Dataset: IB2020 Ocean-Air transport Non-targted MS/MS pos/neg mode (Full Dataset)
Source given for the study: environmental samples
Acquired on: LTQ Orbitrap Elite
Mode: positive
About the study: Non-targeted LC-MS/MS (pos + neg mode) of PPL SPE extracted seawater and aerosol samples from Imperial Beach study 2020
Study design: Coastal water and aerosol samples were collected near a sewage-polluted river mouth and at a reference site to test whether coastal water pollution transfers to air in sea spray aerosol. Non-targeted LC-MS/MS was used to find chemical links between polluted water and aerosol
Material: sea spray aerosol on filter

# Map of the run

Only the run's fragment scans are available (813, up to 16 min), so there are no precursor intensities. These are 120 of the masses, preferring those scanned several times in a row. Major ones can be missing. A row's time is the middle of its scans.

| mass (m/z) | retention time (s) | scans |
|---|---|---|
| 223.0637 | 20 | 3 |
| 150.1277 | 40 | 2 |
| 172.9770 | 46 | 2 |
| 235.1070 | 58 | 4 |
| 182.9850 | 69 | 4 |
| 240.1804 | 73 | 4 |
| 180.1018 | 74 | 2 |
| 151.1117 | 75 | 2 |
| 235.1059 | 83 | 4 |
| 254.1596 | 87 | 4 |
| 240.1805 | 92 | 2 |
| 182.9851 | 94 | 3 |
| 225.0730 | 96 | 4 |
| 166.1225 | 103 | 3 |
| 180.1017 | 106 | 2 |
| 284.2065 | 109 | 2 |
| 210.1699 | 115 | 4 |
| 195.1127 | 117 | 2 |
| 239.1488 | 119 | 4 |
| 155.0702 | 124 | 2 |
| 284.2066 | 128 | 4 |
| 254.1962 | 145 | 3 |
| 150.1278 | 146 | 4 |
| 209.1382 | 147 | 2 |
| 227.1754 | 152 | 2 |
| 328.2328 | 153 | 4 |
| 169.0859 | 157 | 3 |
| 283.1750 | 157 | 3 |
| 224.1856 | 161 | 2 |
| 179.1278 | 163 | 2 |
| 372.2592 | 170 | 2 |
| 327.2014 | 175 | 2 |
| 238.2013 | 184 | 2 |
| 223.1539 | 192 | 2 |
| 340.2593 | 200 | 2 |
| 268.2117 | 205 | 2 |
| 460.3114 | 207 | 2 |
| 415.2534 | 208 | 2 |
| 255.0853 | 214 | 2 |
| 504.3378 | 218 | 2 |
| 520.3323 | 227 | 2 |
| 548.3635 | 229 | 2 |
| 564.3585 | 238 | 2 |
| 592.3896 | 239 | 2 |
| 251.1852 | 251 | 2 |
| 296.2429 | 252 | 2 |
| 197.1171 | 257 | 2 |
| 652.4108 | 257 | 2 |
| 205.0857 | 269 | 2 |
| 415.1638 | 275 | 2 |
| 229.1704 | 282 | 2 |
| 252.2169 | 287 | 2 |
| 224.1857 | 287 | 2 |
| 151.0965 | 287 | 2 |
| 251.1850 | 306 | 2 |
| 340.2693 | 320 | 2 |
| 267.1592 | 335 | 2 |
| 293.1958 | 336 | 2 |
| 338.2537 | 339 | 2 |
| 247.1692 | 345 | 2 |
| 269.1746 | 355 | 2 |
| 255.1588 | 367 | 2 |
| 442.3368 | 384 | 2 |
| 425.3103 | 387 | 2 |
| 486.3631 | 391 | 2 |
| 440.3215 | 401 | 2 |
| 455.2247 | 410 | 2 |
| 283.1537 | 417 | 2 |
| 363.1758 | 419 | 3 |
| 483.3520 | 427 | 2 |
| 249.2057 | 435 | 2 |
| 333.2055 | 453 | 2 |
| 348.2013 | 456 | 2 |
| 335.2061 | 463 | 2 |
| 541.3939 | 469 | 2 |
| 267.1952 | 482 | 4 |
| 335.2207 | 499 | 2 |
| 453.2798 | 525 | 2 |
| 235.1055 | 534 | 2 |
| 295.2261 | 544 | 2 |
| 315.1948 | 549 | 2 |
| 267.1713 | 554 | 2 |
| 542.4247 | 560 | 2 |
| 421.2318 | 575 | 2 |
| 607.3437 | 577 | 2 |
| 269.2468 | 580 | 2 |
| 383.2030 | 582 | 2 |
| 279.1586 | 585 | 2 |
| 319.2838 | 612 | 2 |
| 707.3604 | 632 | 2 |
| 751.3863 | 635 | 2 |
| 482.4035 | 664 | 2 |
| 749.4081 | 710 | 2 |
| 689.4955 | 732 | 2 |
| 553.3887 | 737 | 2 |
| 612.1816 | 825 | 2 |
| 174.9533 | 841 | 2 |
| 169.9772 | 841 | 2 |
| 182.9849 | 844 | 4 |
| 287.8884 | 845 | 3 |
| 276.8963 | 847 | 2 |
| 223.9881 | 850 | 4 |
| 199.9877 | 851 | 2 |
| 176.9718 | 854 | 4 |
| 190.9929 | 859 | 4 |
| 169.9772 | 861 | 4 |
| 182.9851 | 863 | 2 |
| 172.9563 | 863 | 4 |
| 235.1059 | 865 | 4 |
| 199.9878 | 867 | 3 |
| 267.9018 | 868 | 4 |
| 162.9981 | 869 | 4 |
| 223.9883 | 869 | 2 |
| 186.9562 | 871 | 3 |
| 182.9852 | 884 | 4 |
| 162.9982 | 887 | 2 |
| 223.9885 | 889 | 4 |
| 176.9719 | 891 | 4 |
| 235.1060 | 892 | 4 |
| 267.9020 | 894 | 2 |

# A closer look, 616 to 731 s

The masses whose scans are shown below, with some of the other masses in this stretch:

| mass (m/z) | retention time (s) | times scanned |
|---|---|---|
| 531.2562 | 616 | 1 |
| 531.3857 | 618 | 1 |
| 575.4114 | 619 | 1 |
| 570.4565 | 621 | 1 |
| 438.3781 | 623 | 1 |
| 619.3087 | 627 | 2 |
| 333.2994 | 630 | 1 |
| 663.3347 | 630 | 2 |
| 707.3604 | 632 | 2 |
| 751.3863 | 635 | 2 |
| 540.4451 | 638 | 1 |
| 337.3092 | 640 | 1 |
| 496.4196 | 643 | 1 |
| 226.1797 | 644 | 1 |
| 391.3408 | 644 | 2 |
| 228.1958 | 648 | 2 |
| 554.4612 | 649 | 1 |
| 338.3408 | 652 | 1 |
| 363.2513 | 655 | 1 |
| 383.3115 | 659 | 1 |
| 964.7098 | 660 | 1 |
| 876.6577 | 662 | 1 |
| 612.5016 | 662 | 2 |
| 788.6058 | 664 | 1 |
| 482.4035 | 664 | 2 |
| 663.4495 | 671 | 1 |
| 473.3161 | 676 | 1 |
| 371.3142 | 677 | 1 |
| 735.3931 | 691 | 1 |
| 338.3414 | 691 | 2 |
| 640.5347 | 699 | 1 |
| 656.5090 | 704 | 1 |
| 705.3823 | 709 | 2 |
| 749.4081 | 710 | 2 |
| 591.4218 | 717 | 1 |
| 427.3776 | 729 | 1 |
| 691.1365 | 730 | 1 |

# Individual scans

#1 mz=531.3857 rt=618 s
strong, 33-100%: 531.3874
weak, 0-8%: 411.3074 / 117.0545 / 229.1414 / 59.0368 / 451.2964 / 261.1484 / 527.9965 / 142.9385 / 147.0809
Ion C27H56NaO8+, likely [M+Na]+ of C27H56O8; structure open. Likely class: Organooxygen compounds. This ion alone may not settle the call.
Annotated peaks: 117.0545 = C5H9O3+ | 147.0809 = C10H11O+ | 229.1414 = C10H22NaO4+ | 411.3074 = C22H44NaO5+ | 531.3874 = C27H56NaO8+ (precursor)

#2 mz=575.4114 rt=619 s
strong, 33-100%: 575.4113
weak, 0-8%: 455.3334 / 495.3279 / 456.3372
Ion C29H60NaO9+, likely [M+Na]+ of C29H60O9; structure open. Likely class: Organooxygen compounds. This ion alone may not settle the call.
Annotated peaks: 455.3334 = C24H48NaO6+ | 575.4113 = C29H60NaO9+ (precursor)

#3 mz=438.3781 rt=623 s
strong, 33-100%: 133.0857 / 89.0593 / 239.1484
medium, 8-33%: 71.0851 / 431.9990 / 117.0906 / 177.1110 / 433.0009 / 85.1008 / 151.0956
Ion C23H52NO6+, likely [M+NH4]+ of C23H48O6; structure open. Likely class: Organooxygen compounds.
Annotated peaks: 71.0851 = C5H11+ | 85.1008 = C6H13+ | 117.0906 = C6H13O2+ | 151.0956 = C6H15O4+ | 239.1484 = C10H23O6+
Candidates for C23H48O6 [M+NH4]+, with the chance of each: 2-[2-[2-[2-(2-tridecoxyethoxy)ethoxy]ethoxy]ethoxy]ethanol, CCCCCCCCCCCCCOCCOCCOCCOCCOCCO 0.13 | CCCCCCCCCCCC(C)OCCOCCOCCOCCOCCO (in silico) 0.08 | CCCCCCCC(CCCCC)OCCOCCOCCOCCOCCO 0.03 | not listed 0.76

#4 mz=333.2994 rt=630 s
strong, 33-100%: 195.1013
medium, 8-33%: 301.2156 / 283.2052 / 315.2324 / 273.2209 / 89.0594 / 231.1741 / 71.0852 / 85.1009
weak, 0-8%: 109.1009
Ion C19H41O4+, likely [M+H]+ of C19H40O4; structure open.

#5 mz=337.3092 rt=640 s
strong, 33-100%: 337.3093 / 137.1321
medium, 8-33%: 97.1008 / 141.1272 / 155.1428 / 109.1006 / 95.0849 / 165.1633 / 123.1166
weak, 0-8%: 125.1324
The ion is C22H41O2+.
Annotated peaks: 95.0849 = C7H11+ | 97.1008 = C7H13+ | 109.1006 = C8H13+ | 123.1166 = C9H15+ | 125.1324 = C9H17+ | 137.1321 = C10H17+ | 141.1272 = C9H17O+ | 155.1428 = C10H19O+ | 165.1633 = C12H21+ | 337.3093 = C22H41O2+ (precursor)

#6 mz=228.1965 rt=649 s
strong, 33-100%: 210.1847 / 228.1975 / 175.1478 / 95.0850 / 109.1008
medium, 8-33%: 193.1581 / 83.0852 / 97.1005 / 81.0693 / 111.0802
The ion is C13H26NO2+. Likely class: Fatty Acyls.
Annotated peaks: 81.0693 = C6H9+ | 83.0852 = C6H11+ | 95.0850 = C7H11+ | 97.1005 = C7H13+ | 109.1008 = C8H13+ | 111.0802 = C7H11O+ | 175.1478 = C13H19+ loss of 2 H2O + NH3 | 193.1581 = C13H21O+ loss of H2O + NH3 | 210.1847 = C13H24NO+ loss of H2O | 228.1975 = C13H26NO2+ (precursor)

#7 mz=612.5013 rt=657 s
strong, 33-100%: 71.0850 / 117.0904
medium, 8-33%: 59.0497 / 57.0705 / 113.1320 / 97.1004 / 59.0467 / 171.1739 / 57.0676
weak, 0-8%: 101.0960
Ion C32H70NO9+, likely [M+NH4]+ of C32H66O9; structure open. Likely class: Organooxygen compounds.
Annotated peaks: 57.0705 = C4H9+ | 59.0497 = C3H7O+ | 71.0850 = C5H11+ | 97.1004 = C7H13+ | 101.0960 = C6H13O+ | 113.1320 = C8H17+ | 117.0904 = C6H13O2+ | 171.1739 = C11H23O+
Candidates for C32H66O9 [M+NH4]+, with the chance of each: CCCCCCCCOCC(C)OCC(C)OCC(C)OCC(C)OCC(C)OCC(C)OCC(C)OCC(C)O (in silico) 0.11 | CCCCC(CC)COCC(C)OCC(C)OCC(C)OCC(C)OCC(C)OCC(C)OCC(C)OCC(C)O (in silico) 0.05 | not listed 0.84

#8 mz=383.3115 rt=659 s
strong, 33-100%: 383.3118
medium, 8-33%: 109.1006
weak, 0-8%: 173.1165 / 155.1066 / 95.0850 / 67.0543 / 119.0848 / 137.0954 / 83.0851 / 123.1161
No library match. No confident formula. By mass alone: 155.1066 C9H15O2+, 137.0954 C9H13O+, 123.1161 C9H15+, 119.0848 C9H11+, 109.1006 C8H13+, 95.0850 C7H11+, 83.0851 C6H11+, 67.0543 C5H7+.

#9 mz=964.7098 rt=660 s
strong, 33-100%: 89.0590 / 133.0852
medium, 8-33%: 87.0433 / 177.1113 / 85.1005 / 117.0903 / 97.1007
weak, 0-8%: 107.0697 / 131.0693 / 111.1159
Ion C48H102NO17+, likely [M+NH4]+ of C48H98O17; structure open.
Annotated peaks: 85.1005 = C6H13+ | 87.0433 = C4H7O2+ | 89.0590 = C4H9O2+ | 97.1007 = C7H13+ | 107.0697 = C4H11O3+ | 111.1159 = C8H15+ | 117.0903 = C6H13O2+ | 131.0693 = C6H11O3+ | 133.0852 = C6H13O3+ | 177.1113 = C8H17O4+

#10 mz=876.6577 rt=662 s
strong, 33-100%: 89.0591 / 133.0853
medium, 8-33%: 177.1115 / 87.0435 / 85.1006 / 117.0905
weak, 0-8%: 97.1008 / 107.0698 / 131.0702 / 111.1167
Ion C44H94NO15+, likely [M+NH4]+ of C44H90O15; structure open. Likely class: Organooxygen compounds.
Annotated peaks: 85.1006 = C6H13+ | 87.0435 = C4H7O2+ | 89.0591 = C4H9O2+ | 97.1008 = C7H13+ | 107.0698 = C4H11O3+ | 111.1167 = C8H15+ | 117.0905 = C6H13O2+ | 131.0702 = C6H11O3+ | 133.0853 = C6H13O3+ | 177.1115 = C8H17O4+
Candidates for C44H90O15 [M+NH4]+, with the chance of each: CCCCCCCCCCCCCCCCOCCOCCOCCOCCOCCOCCOCCOCCOCCOCCOCCOCCOCCOCCO 0.43 | not listed 0.57

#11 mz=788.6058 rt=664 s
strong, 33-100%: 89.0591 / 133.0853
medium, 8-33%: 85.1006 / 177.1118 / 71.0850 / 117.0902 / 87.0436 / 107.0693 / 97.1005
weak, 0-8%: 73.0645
Tentatively CCCCCCCCCCCCCCCCOCCOCCOCCOCCOCCOCCOCCOCCOCCOCCOCCOCCO or a related isomer (C40H82O13, [M+NH4]+). Likely class: Organooxygen compounds.
Annotated peaks: 71.0850 = C5H11+ | 73.0645 = C4H9O+ | 85.1006 = C6H13+ | 87.0436 = C4H7O2+ | 89.0591 = C4H9O2+ | 97.1005 = C7H13+ | 107.0693 = C4H11O3+ | 117.0902 = C6H13O2+ | 133.0853 = C6H13O3+ | 177.1118 = C8H17O4+
Candidates for C40H82O13 [M+NH4]+, with the chance of each: CCCCCCCCCCCCCCCCOCCOCCOCCOCCOCCOCCOCCOCCOCCOCCOCCOCCO 0.38 | CCCCCCCCC(CCCCCC)COCCOCCOCCOCCOCCOCCOCCOCCOCCOCCOCCOCCO 0.05 | CCCCCCCCCCCCC(CC)COCCOCCOCCOCCOCCOCCOCCOCCOCCOCCOCCOCCO 0.04 | not listed 0.53

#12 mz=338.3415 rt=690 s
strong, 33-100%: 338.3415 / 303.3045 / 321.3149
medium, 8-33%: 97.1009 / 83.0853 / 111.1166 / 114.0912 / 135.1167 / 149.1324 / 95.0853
[M+H]+ of FA 22:1 amide, C22H43NO; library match, given at the level the spectrum supports. Class: fatty acid amide.
Annotated peaks: 83.0853 = C6H11+ | 95.0853 = C7H11+ | 97.1009 = C7H13+ | 111.1166 = C8H15+ | 114.0912 = C6H12NO+ | 135.1167 = C10H15+ | 149.1324 = C11H17+ | 303.3045 = C22H39+ loss of H2O + NH3 | 321.3149 = C22H41O+ loss of NH3 | 338.3415 = C22H44NO+ (precursor)

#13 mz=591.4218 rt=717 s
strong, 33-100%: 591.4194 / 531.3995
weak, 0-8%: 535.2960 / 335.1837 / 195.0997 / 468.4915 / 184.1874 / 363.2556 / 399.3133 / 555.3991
Tentative composition C33H60NaO7+.
Annotated peaks: 531.3995 = C31H56NaO5+ loss of C2H4O2 | 591.4194 = C33H60NaO7+ (precursor)

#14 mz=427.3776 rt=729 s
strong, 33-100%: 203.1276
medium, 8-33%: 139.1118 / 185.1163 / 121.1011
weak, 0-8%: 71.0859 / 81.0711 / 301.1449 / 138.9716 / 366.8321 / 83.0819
Ion C26H51O4+, likely [M+H]+ of C26H50O4; structure open. Likely class: Fatty Acyls.
Annotated peaks: 71.0859 = C5H11+ | 121.1011 = C9H13+ | 139.1118 = C9H15O+ | 185.1163 = C10H17O3+ | 203.1276 = C10H19O4+

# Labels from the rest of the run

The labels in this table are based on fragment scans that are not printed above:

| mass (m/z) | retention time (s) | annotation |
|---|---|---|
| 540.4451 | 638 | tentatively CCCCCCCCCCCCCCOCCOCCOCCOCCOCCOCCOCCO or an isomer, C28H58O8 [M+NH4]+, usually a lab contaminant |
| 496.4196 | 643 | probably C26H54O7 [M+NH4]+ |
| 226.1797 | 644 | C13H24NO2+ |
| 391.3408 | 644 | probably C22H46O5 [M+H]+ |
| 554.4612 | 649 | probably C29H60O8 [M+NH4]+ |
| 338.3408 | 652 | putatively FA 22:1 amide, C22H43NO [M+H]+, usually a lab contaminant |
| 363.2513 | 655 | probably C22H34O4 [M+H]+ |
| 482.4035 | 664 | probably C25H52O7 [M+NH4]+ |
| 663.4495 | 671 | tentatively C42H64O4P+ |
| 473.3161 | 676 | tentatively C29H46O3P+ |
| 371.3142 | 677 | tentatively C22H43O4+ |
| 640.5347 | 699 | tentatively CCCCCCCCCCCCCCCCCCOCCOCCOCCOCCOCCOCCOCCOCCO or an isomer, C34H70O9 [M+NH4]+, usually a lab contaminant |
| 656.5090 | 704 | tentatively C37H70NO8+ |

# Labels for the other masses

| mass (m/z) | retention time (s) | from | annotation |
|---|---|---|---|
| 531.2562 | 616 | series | probably an ethoxylated polymer, one of a series 44.026 Da apart in neutral mass |
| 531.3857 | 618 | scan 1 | probably C27H56O8 [M+Na]+ |
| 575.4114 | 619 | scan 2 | probably C29H60O9 [M+Na]+ |
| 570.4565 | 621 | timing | probably [M+NH4]+ of the molecule that gives 575.4114 (C29H60O9) |
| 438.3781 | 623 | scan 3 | probably C23H48O6 [M+NH4]+ |
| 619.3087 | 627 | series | probably an ethoxylated polymer, one of a series 44.026 Da apart in neutral mass |
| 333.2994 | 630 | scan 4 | probably C19H40O4 [M+H]+ |
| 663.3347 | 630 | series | probably an ethoxylated polymer, one of a series 44.026 Da apart in neutral mass |
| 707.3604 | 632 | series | probably an ethoxylated polymer, one of a series 44.026 Da apart in neutral mass |
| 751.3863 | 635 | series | probably an ethoxylated polymer, one of a series 44.026 Da apart in neutral mass |
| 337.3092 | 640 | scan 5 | C22H41O2+ |
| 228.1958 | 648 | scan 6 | C13H26NO2+ |
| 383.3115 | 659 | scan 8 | unknown |
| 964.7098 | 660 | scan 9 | probably C48H98O17 [M+NH4]+ |
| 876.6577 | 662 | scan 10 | probably C44H90O15 [M+NH4]+ |
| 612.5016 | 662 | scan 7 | probably C32H66O9 [M+NH4]+ |
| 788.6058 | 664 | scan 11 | tentatively CCCCCCCCCCCCCCCCOCCOCCOCCOCCOCCOCCOCCOCCOCCOCCOCCOCCO or an isomer, C40H82O13 [M+NH4]+, usually a lab contaminant |
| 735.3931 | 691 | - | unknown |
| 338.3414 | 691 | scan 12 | putatively FA 22:1 amide, C22H43NO [M+H]+, usually a lab contaminant |
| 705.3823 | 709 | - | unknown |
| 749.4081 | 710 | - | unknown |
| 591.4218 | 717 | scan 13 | tentatively C33H60NaO7+ |
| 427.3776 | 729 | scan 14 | probably C26H50O4 [M+H]+ |
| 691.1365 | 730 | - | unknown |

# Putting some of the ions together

- At 619 s, 2 masses probably come from one molecule, C29H60O9: 575.4114 [M+Na]+ and 570.4565 [M+NH4]+.